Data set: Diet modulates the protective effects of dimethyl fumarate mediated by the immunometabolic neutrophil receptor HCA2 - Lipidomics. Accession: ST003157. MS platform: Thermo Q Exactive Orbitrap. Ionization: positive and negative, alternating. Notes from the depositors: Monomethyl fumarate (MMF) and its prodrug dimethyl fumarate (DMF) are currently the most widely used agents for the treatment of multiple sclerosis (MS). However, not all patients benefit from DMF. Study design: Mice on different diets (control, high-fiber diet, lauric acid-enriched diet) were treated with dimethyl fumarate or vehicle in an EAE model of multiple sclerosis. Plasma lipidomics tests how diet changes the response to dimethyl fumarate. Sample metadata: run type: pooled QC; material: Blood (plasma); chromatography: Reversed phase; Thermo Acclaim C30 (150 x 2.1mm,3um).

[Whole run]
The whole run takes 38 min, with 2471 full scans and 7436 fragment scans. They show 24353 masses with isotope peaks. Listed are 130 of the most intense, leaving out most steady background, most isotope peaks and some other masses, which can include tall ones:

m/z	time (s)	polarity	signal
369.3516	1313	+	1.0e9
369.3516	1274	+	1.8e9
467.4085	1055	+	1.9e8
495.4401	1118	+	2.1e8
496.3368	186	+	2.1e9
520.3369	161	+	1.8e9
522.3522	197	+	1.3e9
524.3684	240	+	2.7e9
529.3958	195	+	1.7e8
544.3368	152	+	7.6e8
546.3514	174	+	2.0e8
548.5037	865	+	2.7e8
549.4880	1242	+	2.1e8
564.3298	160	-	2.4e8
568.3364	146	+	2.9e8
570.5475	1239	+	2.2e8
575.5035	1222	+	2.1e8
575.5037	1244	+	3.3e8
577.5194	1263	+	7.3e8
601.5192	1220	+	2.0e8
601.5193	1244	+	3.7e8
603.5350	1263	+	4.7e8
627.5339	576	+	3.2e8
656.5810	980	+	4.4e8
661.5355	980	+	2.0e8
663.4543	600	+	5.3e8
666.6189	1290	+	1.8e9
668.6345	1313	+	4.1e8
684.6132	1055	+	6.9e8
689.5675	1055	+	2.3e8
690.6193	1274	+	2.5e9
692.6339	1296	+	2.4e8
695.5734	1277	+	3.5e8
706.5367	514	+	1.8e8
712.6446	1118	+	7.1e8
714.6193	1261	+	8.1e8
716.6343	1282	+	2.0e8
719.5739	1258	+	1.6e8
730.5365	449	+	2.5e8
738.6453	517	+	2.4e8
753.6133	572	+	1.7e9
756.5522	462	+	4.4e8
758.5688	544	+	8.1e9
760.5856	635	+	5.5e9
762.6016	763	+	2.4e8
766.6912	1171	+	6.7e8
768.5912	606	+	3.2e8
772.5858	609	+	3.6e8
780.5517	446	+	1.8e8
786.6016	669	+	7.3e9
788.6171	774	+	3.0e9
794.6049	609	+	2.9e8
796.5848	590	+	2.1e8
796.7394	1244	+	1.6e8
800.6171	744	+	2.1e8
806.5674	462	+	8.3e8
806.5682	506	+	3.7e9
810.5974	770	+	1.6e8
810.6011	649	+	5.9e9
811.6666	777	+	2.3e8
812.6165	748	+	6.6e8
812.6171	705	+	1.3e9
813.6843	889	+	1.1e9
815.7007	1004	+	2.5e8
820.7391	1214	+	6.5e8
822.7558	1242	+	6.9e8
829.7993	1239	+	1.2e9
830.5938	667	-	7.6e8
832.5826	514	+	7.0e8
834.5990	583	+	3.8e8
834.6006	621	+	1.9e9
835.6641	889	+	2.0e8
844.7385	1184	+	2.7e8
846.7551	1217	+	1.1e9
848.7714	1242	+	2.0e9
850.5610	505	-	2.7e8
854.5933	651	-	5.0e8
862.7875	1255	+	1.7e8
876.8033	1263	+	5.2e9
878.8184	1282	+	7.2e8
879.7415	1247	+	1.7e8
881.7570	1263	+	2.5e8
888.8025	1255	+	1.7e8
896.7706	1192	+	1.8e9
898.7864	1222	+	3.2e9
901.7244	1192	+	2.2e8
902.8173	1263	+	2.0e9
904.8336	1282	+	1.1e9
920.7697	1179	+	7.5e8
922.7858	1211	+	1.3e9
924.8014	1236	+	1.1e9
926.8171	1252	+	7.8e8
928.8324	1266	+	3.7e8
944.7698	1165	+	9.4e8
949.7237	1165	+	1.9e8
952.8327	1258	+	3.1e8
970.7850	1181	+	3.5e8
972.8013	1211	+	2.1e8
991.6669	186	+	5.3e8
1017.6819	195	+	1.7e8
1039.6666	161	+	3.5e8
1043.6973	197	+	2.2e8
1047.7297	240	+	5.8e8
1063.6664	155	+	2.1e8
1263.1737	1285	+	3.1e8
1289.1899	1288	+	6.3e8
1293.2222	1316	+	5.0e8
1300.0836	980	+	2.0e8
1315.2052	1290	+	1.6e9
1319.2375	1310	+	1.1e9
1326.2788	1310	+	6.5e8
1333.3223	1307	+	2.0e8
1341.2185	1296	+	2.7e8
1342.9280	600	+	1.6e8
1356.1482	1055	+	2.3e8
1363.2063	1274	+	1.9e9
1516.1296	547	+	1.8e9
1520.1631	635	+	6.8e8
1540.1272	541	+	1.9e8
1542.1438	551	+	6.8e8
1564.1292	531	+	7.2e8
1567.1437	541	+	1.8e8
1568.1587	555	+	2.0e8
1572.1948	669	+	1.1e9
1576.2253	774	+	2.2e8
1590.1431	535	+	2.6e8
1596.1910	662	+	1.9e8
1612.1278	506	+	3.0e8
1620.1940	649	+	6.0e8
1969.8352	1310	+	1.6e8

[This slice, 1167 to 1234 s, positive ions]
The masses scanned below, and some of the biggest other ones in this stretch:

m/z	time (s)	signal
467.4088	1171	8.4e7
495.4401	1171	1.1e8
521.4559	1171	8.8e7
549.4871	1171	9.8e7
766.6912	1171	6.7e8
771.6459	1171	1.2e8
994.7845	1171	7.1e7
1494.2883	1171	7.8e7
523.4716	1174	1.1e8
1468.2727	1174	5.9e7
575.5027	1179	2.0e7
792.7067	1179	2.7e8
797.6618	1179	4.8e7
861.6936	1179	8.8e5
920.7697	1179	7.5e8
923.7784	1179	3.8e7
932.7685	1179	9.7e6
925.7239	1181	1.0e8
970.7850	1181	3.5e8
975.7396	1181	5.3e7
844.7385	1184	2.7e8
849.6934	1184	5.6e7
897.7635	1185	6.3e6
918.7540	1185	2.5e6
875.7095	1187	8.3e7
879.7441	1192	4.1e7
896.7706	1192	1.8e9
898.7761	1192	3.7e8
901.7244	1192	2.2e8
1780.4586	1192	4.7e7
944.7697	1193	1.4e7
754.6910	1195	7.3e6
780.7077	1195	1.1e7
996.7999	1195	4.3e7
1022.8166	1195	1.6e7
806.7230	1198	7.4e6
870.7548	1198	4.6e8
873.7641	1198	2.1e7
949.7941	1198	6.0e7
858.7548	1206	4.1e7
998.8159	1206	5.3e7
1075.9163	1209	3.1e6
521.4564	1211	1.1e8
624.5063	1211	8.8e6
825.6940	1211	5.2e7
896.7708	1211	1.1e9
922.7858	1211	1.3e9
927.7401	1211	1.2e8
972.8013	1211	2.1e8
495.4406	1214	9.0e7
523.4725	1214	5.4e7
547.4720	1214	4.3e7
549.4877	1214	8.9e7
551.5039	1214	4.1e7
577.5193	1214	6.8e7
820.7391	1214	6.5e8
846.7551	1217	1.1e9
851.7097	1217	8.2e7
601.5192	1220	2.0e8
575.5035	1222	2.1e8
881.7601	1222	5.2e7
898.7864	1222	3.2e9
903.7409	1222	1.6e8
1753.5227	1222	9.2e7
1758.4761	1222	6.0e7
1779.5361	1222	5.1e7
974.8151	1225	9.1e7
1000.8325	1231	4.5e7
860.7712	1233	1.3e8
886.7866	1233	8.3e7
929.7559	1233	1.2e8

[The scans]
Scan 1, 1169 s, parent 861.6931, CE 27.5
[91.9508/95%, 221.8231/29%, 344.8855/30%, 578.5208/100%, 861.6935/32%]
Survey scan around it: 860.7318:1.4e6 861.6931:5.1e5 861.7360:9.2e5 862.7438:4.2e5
The ion is C54H94NaO6+. A better scan would help confirm this. Some main peaks are unassigned, so the spectrum may be mixed. The spectrum may be mixed.

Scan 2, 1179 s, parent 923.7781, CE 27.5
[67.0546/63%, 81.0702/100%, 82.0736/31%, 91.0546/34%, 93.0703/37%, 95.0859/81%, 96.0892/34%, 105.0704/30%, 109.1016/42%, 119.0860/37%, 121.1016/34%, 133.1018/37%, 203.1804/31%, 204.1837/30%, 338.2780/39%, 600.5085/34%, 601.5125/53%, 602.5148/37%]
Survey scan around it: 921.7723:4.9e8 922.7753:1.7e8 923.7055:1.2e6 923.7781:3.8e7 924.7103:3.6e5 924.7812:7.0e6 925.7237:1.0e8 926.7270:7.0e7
The ion is C58H103N2O6+. This ion alone may not settle the call.
Peaks:
m/z 602.5148 C38H68NO4+
m/z 601.5125 C38H67NO4+•
m/z 203.1804 C15H23+
m/z 133.1018 C10H13+
m/z 121.1016 C9H13+
m/z 119.0860 C9H11+
m/z 109.1016 C8H13+
m/z 105.0704 C8H9+
m/z 95.0859 C7H11+
m/z 93.0703 C7H9+
m/z 91.0546 C7H7+
m/z 81.0702 C6H9+
m/z 67.0546 C5H7+

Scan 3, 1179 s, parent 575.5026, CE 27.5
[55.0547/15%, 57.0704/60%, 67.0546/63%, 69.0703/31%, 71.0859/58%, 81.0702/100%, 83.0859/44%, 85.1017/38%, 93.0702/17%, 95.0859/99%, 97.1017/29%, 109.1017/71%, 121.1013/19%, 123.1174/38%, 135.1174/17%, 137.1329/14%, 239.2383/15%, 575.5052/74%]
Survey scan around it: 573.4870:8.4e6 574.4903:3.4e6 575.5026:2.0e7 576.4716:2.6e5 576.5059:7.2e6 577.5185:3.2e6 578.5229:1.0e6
The ion is C37H67O4+. Class: Glycerolipids.
Peaks:
m/z 575.5052 precursor
m/z 239.2383 C16H31O+
m/z 137.1329 C10H17+
m/z 135.1174 C10H15+
m/z 123.1174 C9H15+
m/z 121.1013 C9H13+
m/z 109.1017 C8H13+
m/z 97.1017 C7H13+
m/z 95.0859 C7H11+
m/z 93.0702 C7H9+
m/z 85.1017 C6H13+
m/z 83.0859 C6H11+
m/z 81.0702 C6H9+
m/z 71.0859 C5H11+
m/z 69.0703 C5H9+
m/z 67.0546 C5H7+
m/z 57.0704 C4H9+
m/z 55.0547 C4H7+

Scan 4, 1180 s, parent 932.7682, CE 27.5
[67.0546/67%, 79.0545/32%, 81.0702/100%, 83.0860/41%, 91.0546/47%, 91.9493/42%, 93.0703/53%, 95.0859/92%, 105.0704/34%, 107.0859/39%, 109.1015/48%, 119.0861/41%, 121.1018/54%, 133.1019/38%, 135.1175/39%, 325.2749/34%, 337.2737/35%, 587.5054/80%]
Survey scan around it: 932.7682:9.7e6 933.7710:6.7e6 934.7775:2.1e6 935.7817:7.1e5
Ion C60H102NO6+, likely [M+NH4]+ of C60H98O6; structure open.
Peaks:
m/z 587.5054 C38H67O4+
m/z 337.2737 C21H37O3+
m/z 325.2749 C20H37O3+
m/z 135.1175 C10H15+
m/z 133.1019 C10H13+
m/z 121.1018 C9H13+
m/z 119.0861 C9H11+
m/z 109.1015 C8H13+
m/z 107.0859 C8H11+
m/z 105.0704 C8H9+
m/z 95.0859 C7H11+
m/z 93.0703 C7H9+
m/z 91.0546 C7H7+
m/z 83.0860 C6H11+
m/z 81.0702 C6H9+
m/z 79.0545 C6H7+
m/z 67.0546 C5H7+

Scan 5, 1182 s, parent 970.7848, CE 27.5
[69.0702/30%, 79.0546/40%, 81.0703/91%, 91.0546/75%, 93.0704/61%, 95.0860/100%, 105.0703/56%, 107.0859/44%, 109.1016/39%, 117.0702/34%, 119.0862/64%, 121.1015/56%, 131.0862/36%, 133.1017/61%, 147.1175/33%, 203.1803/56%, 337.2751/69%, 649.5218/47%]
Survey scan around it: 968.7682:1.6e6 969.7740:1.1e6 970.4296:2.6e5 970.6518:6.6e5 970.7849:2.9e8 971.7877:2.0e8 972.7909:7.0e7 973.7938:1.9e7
Ion formula probably C63H104NO6+.
Peaks:
m/z 649.5218 C43H69O4+
m/z 337.2751 C21H37O3+
m/z 203.1803 C15H23+
m/z 147.1175 C11H15+
m/z 133.1017 C10H13+
m/z 131.0862 C10H11+
m/z 121.1015 C9H13+
m/z 119.0862 C9H11+
m/z 117.0702 C9H9+
m/z 109.1016 C8H13+
m/z 107.0859 C8H11+
m/z 105.0703 C8H9+
m/z 95.0860 C7H11+
m/z 93.0704 C7H9+
m/z 91.0546 C7H7+
m/z 81.0703 C6H9+
m/z 79.0546 C6H7+
m/z 69.0702 C5H9+

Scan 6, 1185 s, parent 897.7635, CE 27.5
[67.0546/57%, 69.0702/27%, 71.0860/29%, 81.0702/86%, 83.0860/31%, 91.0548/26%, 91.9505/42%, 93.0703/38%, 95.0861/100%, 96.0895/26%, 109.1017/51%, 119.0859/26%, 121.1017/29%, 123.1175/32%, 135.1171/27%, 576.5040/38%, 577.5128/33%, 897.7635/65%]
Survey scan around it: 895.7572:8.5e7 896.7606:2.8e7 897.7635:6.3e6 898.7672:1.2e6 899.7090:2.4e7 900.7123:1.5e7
The ion is C56H101N2O6+. This ion alone may not settle the call.
Peaks:
m/z 897.7635 precursor
m/z 577.5128 C39H65N2O+
m/z 135.1171 C10H15+
m/z 123.1175 C9H15+
m/z 121.1017 C9H13+
m/z 119.0859 C9H11+
m/z 109.1017 C8H13+
m/z 95.0861 C7H11+
m/z 93.0703 C7H9+
m/z 91.0548 C7H7+
m/z 83.0860 C6H11+
m/z 81.0702 C6H9+
m/z 71.0860 C5H11+
m/z 69.0702 C5H9+
m/z 67.0546 C5H7+

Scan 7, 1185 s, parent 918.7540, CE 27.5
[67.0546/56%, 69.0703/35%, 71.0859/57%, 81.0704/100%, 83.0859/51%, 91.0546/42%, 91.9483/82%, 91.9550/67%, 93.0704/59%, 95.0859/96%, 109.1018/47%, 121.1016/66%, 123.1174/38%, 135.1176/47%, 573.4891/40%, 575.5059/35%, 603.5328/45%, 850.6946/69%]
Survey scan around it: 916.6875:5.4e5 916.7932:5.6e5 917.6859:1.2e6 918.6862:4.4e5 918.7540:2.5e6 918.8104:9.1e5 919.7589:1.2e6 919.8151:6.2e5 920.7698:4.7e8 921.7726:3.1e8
The ion is C59H100NO6+. Class: Glycerolipids.
Peaks:
m/z 850.6946 C54H92NO6+
m/z 603.5328 C39H71O4+
m/z 575.5059 C37H67O4+
m/z 573.4891 C37H65O4+
m/z 135.1176 C10H15+
m/z 123.1174 C9H15+
m/z 121.1016 C9H13+
m/z 109.1018 C8H13+
m/z 95.0859 C7H11+
m/z 93.0704 C7H9+
m/z 91.0546 C7H7+
m/z 83.0859 C6H11+
m/z 81.0704 C6H9+
m/z 71.0859 C5H11+
m/z 69.0703 C5H9+
m/z 67.0546 C5H7+

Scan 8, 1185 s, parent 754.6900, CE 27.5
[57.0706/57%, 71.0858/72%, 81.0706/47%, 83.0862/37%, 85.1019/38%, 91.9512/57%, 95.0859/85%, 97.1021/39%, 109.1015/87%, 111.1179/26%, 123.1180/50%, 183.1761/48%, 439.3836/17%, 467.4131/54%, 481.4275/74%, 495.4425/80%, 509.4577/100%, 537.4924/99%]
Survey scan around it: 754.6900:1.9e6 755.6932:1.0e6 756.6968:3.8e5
[M+NH4]+ of TG 43:0, C46H88O6 (rule-based lipid annotation).
Peaks:
m/z 537.4924 C34H65O4+
m/z 509.4577 C32H61O4+
m/z 495.4425 C31H59O4+
m/z 481.4275 C30H57O4+
m/z 467.4131 C29H55O4+
m/z 183.1761 C12H23O+
m/z 123.1180 C9H15+
m/z 111.1179 C8H15+
m/z 109.1015 C8H13+
m/z 97.1021 C7H13+
m/z 95.0859 C7H11+
m/z 85.1019 C6H13+
m/z 83.0862 C6H11+
m/z 81.0706 C6H9+
m/z 71.0858 C5H11+
m/z 57.0706 C4H9+

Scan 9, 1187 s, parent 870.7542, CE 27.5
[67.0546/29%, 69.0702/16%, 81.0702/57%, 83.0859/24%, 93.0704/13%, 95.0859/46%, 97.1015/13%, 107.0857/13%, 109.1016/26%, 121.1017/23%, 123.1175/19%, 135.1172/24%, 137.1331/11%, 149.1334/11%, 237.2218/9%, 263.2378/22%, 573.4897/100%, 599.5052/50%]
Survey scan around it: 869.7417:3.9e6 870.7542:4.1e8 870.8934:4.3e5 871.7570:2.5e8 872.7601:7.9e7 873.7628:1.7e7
[M+NH4]+ of TG 52:5, C55H96O6 (rule-based lipid annotation). Sum composition; the individual chains are not resolved.
Peaks:
m/z 599.5052 C39H67O4+
m/z 573.4897 C37H65O4+
m/z 263.2378 C18H31O+
m/z 237.2218 C16H29O+
m/z 149.1334 C11H17+
m/z 137.1331 C10H17+
m/z 135.1172 C10H15+
m/z 123.1175 C9H15+
m/z 121.1017 C9H13+
m/z 109.1016 C8H13+
m/z 107.0857 C8H11+
m/z 97.1015 C7H13+
m/z 95.0859 C7H11+
m/z 93.0704 C7H9+
m/z 83.0859 C6H11+
m/z 81.0702 C6H9+
m/z 69.0702 C5H9+
m/z 67.0546 C5H7+

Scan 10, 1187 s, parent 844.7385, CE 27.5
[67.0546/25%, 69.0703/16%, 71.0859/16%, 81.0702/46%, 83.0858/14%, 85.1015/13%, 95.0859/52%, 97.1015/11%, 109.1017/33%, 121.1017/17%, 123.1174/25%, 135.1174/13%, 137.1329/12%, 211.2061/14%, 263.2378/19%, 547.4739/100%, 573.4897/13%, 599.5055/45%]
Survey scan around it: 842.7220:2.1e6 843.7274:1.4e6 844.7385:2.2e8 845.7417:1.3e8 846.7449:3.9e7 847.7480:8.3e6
Lipid: TG 50:4 (C53H94O6, [M+NH4]+). Sum composition; the individual chains are not resolved.
Peaks:
m/z 599.5055 C39H67O4+
m/z 573.4897 C37H65O4+
m/z 547.4739 C35H63O4+
m/z 263.2378 C18H31O+
m/z 211.2061 C14H27O+
m/z 137.1329 C10H17+
m/z 135.1174 C10H15+
m/z 123.1174 C9H15+
m/z 121.1017 C9H13+
m/z 109.1017 C8H13+
m/z 97.1015 C7H13+
m/z 95.0859 C7H11+
m/z 85.1015 C6H13+
m/z 83.0858 C6H11+
m/z 81.0702 C6H9+
m/z 71.0859 C5H11+
m/z 69.0703 C5H9+
m/z 67.0546 C5H7+

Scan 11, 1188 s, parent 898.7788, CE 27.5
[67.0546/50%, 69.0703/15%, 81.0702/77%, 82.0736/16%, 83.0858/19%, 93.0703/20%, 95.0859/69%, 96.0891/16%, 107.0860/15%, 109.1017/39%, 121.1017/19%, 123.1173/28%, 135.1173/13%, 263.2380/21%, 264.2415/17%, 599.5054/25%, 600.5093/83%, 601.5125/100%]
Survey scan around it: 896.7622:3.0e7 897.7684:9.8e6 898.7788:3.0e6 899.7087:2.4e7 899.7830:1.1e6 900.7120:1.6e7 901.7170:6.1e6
The ion is C57H104NO6+. Class: Glycerolipids.
Peaks:
m/z 601.5125 C38H67NO4+•
m/z 600.5093 C39H68O4+•
m/z 599.5054 C39H67O4+
m/z 263.2380 C18H31O+
m/z 135.1173 C10H15+
m/z 123.1173 C9H15+
m/z 121.1017 C9H13+
m/z 109.1017 C8H13+
m/z 107.0860 C8H11+
m/z 95.0859 C7H11+
m/z 93.0703 C7H9+
m/z 83.0858 C6H11+
m/z 81.0702 C6H9+
m/z 69.0703 C5H9+
m/z 67.0546 C5H7+

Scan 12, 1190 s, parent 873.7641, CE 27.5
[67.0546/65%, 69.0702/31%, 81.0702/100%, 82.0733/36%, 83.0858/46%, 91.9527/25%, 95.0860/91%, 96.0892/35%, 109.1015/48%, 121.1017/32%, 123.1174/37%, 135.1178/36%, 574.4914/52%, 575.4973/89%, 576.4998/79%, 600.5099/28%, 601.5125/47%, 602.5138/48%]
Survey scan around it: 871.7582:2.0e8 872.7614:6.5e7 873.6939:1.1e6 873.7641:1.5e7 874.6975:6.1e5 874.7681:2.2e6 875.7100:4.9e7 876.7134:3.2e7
The ion is C54H101N2O6+. This ion alone may not settle the call.
Peaks:
m/z 602.5138 C38H68NO4+
m/z 601.5125 C38H67NO4+•
m/z 576.4998 C36H66NO4+
m/z 135.1178 C10H15+
m/z 123.1174 C9H15+
m/z 121.1017 C9H13+
m/z 109.1015 C8H13+
m/z 95.0860 C7H11+
m/z 83.0858 C6H11+
m/z 81.0702 C6H9+
m/z 69.0702 C5H9+
m/z 67.0546 C5H7+

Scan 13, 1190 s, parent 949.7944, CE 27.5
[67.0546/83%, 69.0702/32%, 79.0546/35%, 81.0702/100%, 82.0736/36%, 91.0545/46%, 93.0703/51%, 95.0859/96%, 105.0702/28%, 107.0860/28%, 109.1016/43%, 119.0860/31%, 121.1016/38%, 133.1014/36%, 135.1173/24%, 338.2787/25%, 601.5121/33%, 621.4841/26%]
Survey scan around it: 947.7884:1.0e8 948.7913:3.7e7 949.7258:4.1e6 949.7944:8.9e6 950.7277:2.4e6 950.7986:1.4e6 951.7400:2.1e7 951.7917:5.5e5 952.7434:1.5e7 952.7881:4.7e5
The ion is C60H105N2O6+. This ion alone may not settle the call.
Peaks:
m/z 621.4841 C36H65N2O6+
m/z 601.5121 C41H65N2O+
m/z 135.1173 C10H15+
m/z 133.1014 C10H13+
m/z 121.1016 C9H13+
m/z 119.0860 C9H11+
m/z 109.1016 C8H13+
m/z 107.0860 C8H11+
m/z 105.0702 C8H9+
m/z 95.0859 C7H11+
m/z 93.0703 C7H9+
m/z 91.0545 C7H7+
m/z 81.0702 C6H9+
m/z 79.0546 C6H7+
m/z 69.0702 C5H9+
m/z 67.0546 C5H7+

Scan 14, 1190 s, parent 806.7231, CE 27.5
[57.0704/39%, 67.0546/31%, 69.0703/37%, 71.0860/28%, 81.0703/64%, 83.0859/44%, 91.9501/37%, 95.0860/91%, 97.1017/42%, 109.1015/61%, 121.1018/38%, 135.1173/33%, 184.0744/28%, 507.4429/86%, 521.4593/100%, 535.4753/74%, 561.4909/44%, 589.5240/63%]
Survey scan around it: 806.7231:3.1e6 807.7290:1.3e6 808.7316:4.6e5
[M+NH4]+ of TG 47:2, C50H92O6 (rule-based lipid annotation). Sum composition; the individual chains are not resolved.
Peaks:
m/z 589.5240 C38H69O4+
m/z 561.4909 C36H65O4+
m/z 535.4753 C34H63O4+
m/z 521.4593 C33H61O4+
m/z 507.4429 C32H59O4+
m/z 135.1173 C10H15+
m/z 121.1018 C9H13+
m/z 109.1015 C8H13+
m/z 97.1017 C7H13+
m/z 95.0860 C7H11+
m/z 83.0859 C6H11+
m/z 81.0703 C6H9+
m/z 71.0860 C5H11+
m/z 69.0703 C5H9+
m/z 67.0546 C5H7+
m/z 57.0704 C4H9+

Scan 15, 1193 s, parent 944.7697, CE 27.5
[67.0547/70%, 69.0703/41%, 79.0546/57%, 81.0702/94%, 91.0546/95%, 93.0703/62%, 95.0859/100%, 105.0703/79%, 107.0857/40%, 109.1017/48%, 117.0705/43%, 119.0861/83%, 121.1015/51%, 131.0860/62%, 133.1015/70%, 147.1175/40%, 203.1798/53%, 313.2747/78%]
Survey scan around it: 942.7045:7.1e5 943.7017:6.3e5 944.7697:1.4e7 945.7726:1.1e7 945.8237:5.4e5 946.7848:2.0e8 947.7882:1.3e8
C61H98O6, [M+NH4]+: TG 58:10 or an isomer (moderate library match).
Peaks:
m/z 313.2747 C19H37O3+
m/z 203.1798 C15H23+
m/z 147.1175 C11H15+
m/z 133.1015 C10H13+
m/z 131.0860 C10H11+
m/z 121.1015 C9H13+
m/z 119.0861 C9H11+
m/z 117.0705 C9H9+
m/z 109.1017 C8H13+
m/z 107.0857 C8H11+
m/z 105.0703 C8H9+
m/z 95.0859 C7H11+
m/z 93.0703 C7H9+
m/z 91.0546 C7H7+

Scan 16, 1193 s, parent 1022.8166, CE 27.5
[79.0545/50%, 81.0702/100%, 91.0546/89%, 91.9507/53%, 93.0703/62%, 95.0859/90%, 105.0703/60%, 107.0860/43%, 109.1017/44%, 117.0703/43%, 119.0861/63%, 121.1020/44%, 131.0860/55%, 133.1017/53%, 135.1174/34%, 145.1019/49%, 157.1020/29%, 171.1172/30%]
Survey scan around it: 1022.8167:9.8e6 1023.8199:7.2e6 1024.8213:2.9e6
Ion formula probably C67H108NO6+.
Peaks:
m/z 171.1172 C13H15+
m/z 157.1020 C12H13+
m/z 145.1019 C11H13+
m/z 135.1174 C10H15+
m/z 133.1017 C10H13+
m/z 131.0860 C10H11+
m/z 121.1020 C9H13+
m/z 119.0861 C9H11+
m/z 117.0703 C9H9+
m/z 109.1017 C8H13+
m/z 107.0860 C8H11+
m/z 105.0703 C8H9+
m/z 95.0859 C7H11+
m/z 93.0703 C7H9+
m/z 91.0546 C7H7+
m/z 81.0702 C6H9+
m/z 79.0545 C6H7+

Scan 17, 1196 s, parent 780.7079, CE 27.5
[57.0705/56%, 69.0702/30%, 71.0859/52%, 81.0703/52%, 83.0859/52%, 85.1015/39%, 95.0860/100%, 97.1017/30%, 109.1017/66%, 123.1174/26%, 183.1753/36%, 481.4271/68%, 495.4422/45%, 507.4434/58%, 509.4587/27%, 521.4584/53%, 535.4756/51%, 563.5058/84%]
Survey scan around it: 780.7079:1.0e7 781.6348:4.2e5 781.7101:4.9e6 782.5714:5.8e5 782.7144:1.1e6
Lipid: TG 45:1 (C48H90O6, [M+NH4]+). Only the total of carbons and double bonds is known.
Peaks:
m/z 563.5058 C36H67O4+
m/z 535.4756 C34H63O4+
m/z 521.4584 C33H61O4+
m/z 509.4587 C32H61O4+
m/z 507.4434 C32H59O4+
m/z 495.4422 C31H59O4+
m/z 481.4271 C30H57O4+
m/z 183.1753 C12H23O+
m/z 123.1174 C9H15+
m/z 109.1017 C8H13+
m/z 97.1017 C7H13+
m/z 95.0860 C7H11+
m/z 85.1015 C6H13+
m/z 83.0859 C6H11+
m/z 81.0703 C6H9+
m/z 71.0859 C5H11+
m/z 69.0702 C5H9+
m/z 57.0705 C4H9+

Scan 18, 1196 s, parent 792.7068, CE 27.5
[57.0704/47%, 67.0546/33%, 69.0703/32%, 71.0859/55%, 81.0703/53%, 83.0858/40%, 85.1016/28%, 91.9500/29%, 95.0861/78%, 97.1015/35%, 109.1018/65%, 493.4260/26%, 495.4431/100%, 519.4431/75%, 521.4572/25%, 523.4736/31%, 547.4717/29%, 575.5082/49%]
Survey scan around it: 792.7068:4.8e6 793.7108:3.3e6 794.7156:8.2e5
Lipid: TG 46:2 (C49H90O6, [M+NH4]+).
Peaks:
m/z 575.5082 C37H67O4+
m/z 547.4717 C35H63O4+
m/z 523.4736 C33H63O4+
m/z 521.4572 C33H61O4+
m/z 519.4431 C33H59O4+
m/z 495.4431 C31H59O4+
m/z 493.4260 C31H57O4+
m/z 109.1018 C8H13+
m/z 97.1015 C7H13+
m/z 95.0861 C7H11+
m/z 85.1016 C6H13+
m/z 83.0858 C6H11+
m/z 81.0703 C6H9+
m/z 71.0859 C5H11+
m/z 69.0703 C5H9+
m/z 67.0546 C5H7+
m/z 57.0704 C4H9+

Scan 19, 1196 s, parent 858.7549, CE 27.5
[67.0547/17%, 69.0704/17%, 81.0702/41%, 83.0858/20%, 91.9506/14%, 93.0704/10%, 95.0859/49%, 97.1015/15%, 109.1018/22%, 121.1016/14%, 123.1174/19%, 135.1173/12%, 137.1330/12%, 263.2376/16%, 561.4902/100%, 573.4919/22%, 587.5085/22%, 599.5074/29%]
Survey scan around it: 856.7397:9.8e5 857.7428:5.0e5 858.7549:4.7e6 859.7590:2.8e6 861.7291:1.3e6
Lipid: TG 51:4 (C54H96O6, [M+NH4]+). Only the total of carbons and double bonds is known.
Peaks:
m/z 599.5074 C39H67O4+
m/z 587.5085 C38H67O4+
m/z 573.4919 C37H65O4+
m/z 561.4902 C36H65O4+
m/z 263.2376 C18H31O+
m/z 137.1330 C10H17+
m/z 135.1173 C10H15+
m/z 123.1174 C9H15+
m/z 121.1016 C9H13+
m/z 109.1018 C8H13+
m/z 97.1015 C7H13+
m/z 95.0859 C7H11+
m/z 93.0704 C7H9+
m/z 83.0858 C6H11+
m/z 81.0702 C6H9+
m/z 69.0704 C5H9+
m/z 67.0547 C5H7+

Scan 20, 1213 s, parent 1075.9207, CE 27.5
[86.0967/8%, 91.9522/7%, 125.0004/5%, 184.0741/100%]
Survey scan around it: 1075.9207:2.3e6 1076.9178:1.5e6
Tentatively CCCCCC=CCC=CCCCCCCCCCCCC(=O)NC(COP(=O)([O-])OCC[N+](C)(C)C)C(C=CCCCCCCCCCCCCC)OC(=O)CCCCCCCCCC=CCCCCCCCC or a related isomer (C65H123N2O7P, [M+H]+).
Peaks:
m/z 184.0741 C5H15NO4P+
m/z 125.0004 C2H6O4P+
m/z 86.0967 C5H12N+

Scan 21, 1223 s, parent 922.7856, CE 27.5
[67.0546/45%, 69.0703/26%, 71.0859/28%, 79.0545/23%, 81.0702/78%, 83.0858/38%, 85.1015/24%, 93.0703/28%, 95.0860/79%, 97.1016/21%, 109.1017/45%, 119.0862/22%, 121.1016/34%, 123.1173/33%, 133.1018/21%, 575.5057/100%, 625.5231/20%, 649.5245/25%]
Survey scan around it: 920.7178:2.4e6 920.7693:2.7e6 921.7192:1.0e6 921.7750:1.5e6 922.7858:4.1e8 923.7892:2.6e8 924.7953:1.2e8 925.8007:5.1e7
Level 3: TG 56:7 | C59H100O6 | [M+NH4]+. Sum composition; the individual chains are not resolved.
Peaks:
m/z 649.5245 C43H69O4+
m/z 625.5231 C41H69O4+
m/z 575.5057 C37H67O4+
m/z 133.1018 C10H13+
m/z 123.1173 C9H15+
m/z 121.1016 C9H13+
m/z 119.0862 C9H11+
m/z 109.1017 C8H13+
m/z 97.1016 C7H13+
m/z 95.0860 C7H11+
m/z 93.0703 C7H9+
m/z 85.1015 C6H13+
m/z 83.0858 C6H11+
m/z 81.0702 C6H9+
m/z 79.0545 C6H7+
m/z 71.0859 C5H11+
m/z 69.0703 C5H9+
m/z 67.0546 C5H7+

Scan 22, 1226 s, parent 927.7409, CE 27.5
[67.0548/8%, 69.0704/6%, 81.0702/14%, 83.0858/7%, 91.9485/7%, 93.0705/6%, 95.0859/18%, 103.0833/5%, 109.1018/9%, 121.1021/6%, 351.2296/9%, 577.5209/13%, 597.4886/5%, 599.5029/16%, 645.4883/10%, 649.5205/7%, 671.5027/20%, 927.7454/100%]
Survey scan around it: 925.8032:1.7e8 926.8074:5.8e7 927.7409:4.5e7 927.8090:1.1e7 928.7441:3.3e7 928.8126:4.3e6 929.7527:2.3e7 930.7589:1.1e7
Appears at about the same time as scan 21, and the two masses fit one molecule, C59H100O6, as [M+NH4]+ there and [M+Na]+ here. The ion is then C59H100NaO6+.
Peaks:
m/z 927.7454 precursor
m/z 671.5027 C43H68NaO4+
m/z 351.2296 C22H32NaO2+
m/z 121.1021 C9H13+
m/z 109.1018 C8H13+
m/z 95.0859 C7H11+
m/z 93.0705 C7H9+
m/z 83.0858 C6H11+
m/z 81.0702 C6H9+
m/z 69.0704 C5H9+
m/z 67.0548 C5H7+

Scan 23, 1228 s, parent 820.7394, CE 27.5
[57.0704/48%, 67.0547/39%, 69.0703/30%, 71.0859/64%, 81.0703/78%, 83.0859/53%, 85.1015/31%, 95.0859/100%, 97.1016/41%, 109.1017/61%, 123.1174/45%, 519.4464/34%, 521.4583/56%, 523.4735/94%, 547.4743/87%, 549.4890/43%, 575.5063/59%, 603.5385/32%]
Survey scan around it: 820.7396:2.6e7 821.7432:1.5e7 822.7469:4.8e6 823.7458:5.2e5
triacylglycerol; TG 48:2; C51H94O6; [M+NH4]+. Sum composition; the individual chains are not resolved.
Peaks:
m/z 603.5385 C39H71O4+
m/z 575.5063 C37H67O4+
m/z 549.4890 C35H65O4+
m/z 547.4743 C35H63O4+
m/z 523.4735 C33H63O4+
m/z 521.4583 C33H61O4+
m/z 123.1174 C9H15+
m/z 109.1017 C8H13+
m/z 97.1016 C7H13+
m/z 95.0859 C7H11+
m/z 85.1015 C6H13+
m/z 83.0859 C6H11+
m/z 81.0703 C6H9+
m/z 71.0859 C5H11+
m/z 69.0703 C5H9+
m/z 67.0547 C5H7+
m/z 57.0704 C4H9+

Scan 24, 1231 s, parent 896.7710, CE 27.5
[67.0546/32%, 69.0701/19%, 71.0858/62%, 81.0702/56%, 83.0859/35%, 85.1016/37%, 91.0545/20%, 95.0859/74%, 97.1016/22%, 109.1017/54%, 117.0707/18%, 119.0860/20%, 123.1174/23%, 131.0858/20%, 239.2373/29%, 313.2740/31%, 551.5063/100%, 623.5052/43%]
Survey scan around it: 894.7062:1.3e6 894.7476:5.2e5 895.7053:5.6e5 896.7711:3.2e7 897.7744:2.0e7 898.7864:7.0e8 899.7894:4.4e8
Lipid: TG 54:6 (C57H98O6, [M+NH4]+).
Peaks:
m/z 623.5052 C41H67O4+
m/z 551.5063 C35H67O4+
m/z 313.2740 C19H37O3+
m/z 239.2373 C16H31O+
m/z 131.0858 C10H11+
m/z 123.1174 C9H15+
m/z 119.0860 C9H11+
m/z 117.0707 C9H9+
m/z 109.1017 C8H13+
m/z 97.1016 C7H13+
m/z 95.0859 C7H11+
m/z 91.0545 C7H7+
m/z 85.1016 C6H13+
m/z 83.0859 C6H11+
m/z 81.0702 C6H9+
m/z 71.0858 C5H11+
m/z 69.0701 C5H9+
m/z 67.0546 C5H7+

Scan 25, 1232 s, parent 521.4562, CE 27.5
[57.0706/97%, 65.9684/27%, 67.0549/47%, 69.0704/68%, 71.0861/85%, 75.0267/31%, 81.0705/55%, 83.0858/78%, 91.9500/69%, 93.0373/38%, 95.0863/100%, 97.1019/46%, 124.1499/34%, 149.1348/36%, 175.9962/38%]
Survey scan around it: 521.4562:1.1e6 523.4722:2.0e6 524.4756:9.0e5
Comes out with scan 23, which has this ion among its fragments, so it may be a piece broken off in the ion source. Without that clue: Ion C33H61O4+, likely [M+H-H2O]+ of C33H62O5; structure open. Class: Glycerolipids.
Peaks:
m/z 97.1019 C7H13+
m/z 95.0863 C7H11+
m/z 83.0858 C6H11+
m/z 81.0705 C6H9+
m/z 71.0861 C5H11+
m/z 69.0704 C5H9+
m/z 67.0549 C5H7+
m/z 57.0706 C4H9+

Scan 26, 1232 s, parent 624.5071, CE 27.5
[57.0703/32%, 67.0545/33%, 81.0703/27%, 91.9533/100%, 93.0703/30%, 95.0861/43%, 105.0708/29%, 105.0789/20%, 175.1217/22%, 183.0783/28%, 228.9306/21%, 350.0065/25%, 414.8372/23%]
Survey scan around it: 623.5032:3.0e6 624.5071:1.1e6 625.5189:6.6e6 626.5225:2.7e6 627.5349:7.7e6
Ion formula probably C41H67O4+. What was isolated is the M+1 isotope of that ion.

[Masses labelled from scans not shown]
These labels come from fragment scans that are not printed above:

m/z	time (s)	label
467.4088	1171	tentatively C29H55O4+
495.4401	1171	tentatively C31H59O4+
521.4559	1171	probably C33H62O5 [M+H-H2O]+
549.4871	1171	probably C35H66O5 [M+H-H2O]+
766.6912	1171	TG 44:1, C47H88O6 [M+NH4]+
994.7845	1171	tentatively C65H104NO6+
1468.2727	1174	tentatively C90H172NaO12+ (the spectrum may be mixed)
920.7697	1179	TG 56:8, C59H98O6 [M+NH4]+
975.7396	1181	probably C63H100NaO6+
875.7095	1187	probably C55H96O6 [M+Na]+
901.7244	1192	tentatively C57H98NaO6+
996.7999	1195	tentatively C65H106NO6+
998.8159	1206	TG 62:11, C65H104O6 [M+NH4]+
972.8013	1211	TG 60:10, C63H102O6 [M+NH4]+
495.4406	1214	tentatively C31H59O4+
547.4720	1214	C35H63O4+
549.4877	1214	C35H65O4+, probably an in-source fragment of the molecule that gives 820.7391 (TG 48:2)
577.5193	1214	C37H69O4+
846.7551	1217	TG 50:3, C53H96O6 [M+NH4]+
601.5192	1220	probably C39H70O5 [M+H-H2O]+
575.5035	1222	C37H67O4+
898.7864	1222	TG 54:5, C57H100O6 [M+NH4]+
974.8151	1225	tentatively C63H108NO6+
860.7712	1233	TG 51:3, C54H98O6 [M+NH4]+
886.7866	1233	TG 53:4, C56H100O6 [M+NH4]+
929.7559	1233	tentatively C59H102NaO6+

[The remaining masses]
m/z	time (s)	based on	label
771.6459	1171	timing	probably [M+Na]+ of the molecule that gives 766.6912 (TG 44:1)
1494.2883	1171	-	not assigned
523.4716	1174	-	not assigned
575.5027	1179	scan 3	C37H67O4+
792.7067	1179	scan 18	TG 46:2, C49H90O6 [M+NH4]+
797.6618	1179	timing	probably [M+Na]+ of the molecule that gives 792.7067 (TG 46:2)
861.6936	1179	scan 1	probably C54H94NaO6+ (the spectrum may be mixed)
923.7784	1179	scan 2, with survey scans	probably an isotope peak of 920.7697, and not the ion that its scan alone suggests
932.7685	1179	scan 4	probably C60H98O6 [M+NH4]+
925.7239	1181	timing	probably [M+Na]+ of the molecule that gives 920.7697 (TG 56:8)
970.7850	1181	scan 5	tentatively C63H104NO6+
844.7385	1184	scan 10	TG 50:4, C53H94O6 [M+NH4]+
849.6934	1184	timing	probably [M+Na]+ of the molecule that gives 844.7385 (TG 50:4)
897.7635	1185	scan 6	probably C56H101N2O6+
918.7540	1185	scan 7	C59H100NO6+
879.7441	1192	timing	probably [M+H]+ of the molecule that gives 901.7244 (tentatively C57H98O6)
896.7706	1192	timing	probably [M+NH4]+ of the molecule that gives 901.7244 (tentatively C57H98O6)
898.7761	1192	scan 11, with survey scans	probably an isotope peak of 896.7706, and not the ion that its scan alone suggests
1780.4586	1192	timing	probably [2M+Na]+ of the molecule that gives 901.7244 (tentatively C57H98O6)
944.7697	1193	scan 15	tentatively TG 58:10 or an isomer, C61H98O6 [M+NH4]+
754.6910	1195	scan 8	TG 43:0, C46H88O6 [M+NH4]+
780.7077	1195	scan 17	TG 45:1, C48H90O6 [M+NH4]+
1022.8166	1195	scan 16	tentatively C67H108NO6+
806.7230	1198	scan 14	TG 47:2, C50H92O6 [M+NH4]+
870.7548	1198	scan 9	TG 52:5, C55H96O6 [M+NH4]+
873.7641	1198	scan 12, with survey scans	probably an isotope peak of 870.7548, and not the ion that its scan alone suggests
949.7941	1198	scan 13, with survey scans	probably an isotope peak of 946.7853, and not the ion that its scan alone suggests
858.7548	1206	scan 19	TG 51:4, C54H96O6 [M+NH4]+
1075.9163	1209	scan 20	tentatively CCCCCC=CCC=CCCCCCCCCCCCC(=O)NC(COP(=O)([O-])OCC[N+](C)(C)C)C(C=CCCCCCCCCCCCCC)OC(=O)CCCCCCCCCC=CCCCCCCCC or an isomer, C65H123N2O7P [M+H]+
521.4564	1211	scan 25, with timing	C33H61O4+, probably an in-source fragment of the molecule that gives 820.7391 (TG 48:2)
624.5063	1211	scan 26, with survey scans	probably an isotope peak of 623.5031
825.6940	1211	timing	probably [M+Na]+ of the molecule that gives 820.7391 (TG 48:2)
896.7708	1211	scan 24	TG 54:6, C57H98O6 [M+NH4]+
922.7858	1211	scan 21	TG 56:7, C59H100O6 [M+NH4]+
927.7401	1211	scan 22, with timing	probably [M+Na]+ of the molecule that gives 922.7858 (TG 56:7)
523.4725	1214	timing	probably an in-source fragment of the molecule that gives 820.7391 (TG 48:2)
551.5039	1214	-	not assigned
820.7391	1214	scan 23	TG 48:2, C51H94O6 [M+NH4]+
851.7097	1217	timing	probably [M+Na]+ of the molecule that gives 846.7551 (TG 50:3)
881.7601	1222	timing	probably [M+H]+ of the molecule that gives 898.7864 (TG 54:5)
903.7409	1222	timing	probably [M+Na]+ of the molecule that gives 898.7864 (TG 54:5)
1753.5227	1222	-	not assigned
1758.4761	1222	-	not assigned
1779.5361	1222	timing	probably [2M+NH4]+ of the molecule that gives 898.7864 (TG 54:5)
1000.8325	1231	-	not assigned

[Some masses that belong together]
- At 1171 s, 2 masses probably come from one molecule, TG 44:1 (C47H88O6): 766.6912 [M+NH4]+ and 771.6459 [M+Na]+.
- At 1179 s, 2 masses probably come from one molecule, TG 46:2 (C49H90O6): 792.7067 [M+NH4]+ and 797.6618 [M+Na]+.
- At 1179 s, 2 masses probably come from one molecule, TG 56:8 (C59H98O6): 920.7697 [M+NH4]+ and 925.7239 [M+Na]+.
- At 1184 s, 2 masses probably come from one molecule, TG 50:4 (C53H94O6): 844.7385 [M+NH4]+ and 849.6934 [M+Na]+.
- At 1192 s, 4 masses probably come from one molecule, C57H98O6: 901.7244 [M+Na]+, 879.7441 [M+H]+, 896.7706 [M+NH4]+ and 1780.4586 [2M+Na]+.
- At 1211 s, 2 masses probably come from one molecule, TG 56:7 (C59H100O6): 922.7858 [M+NH4]+ and 927.7401 [M+Na]+.
- At 1214 s, 5 masses probably come from one molecule, TG 48:2 (C51H94O6): 820.7391 [M+NH4]+, 825.6940 [M+Na]+, 521.4564 fragment, 523.4725 fragment and 549.4877 fragment.
- At 1217 s, 2 masses probably come from one molecule, TG 50:3 (C53H96O6): 846.7551 [M+NH4]+ and 851.7097 [M+Na]+.
- At 1222 s, 4 masses probably come from one molecule, TG 54:5 (C57H100O6): 898.7864 [M+NH4]+, 881.7601 [M+H]+, 903.7409 [M+Na]+ and 1779.5361 [2M+NH4]+.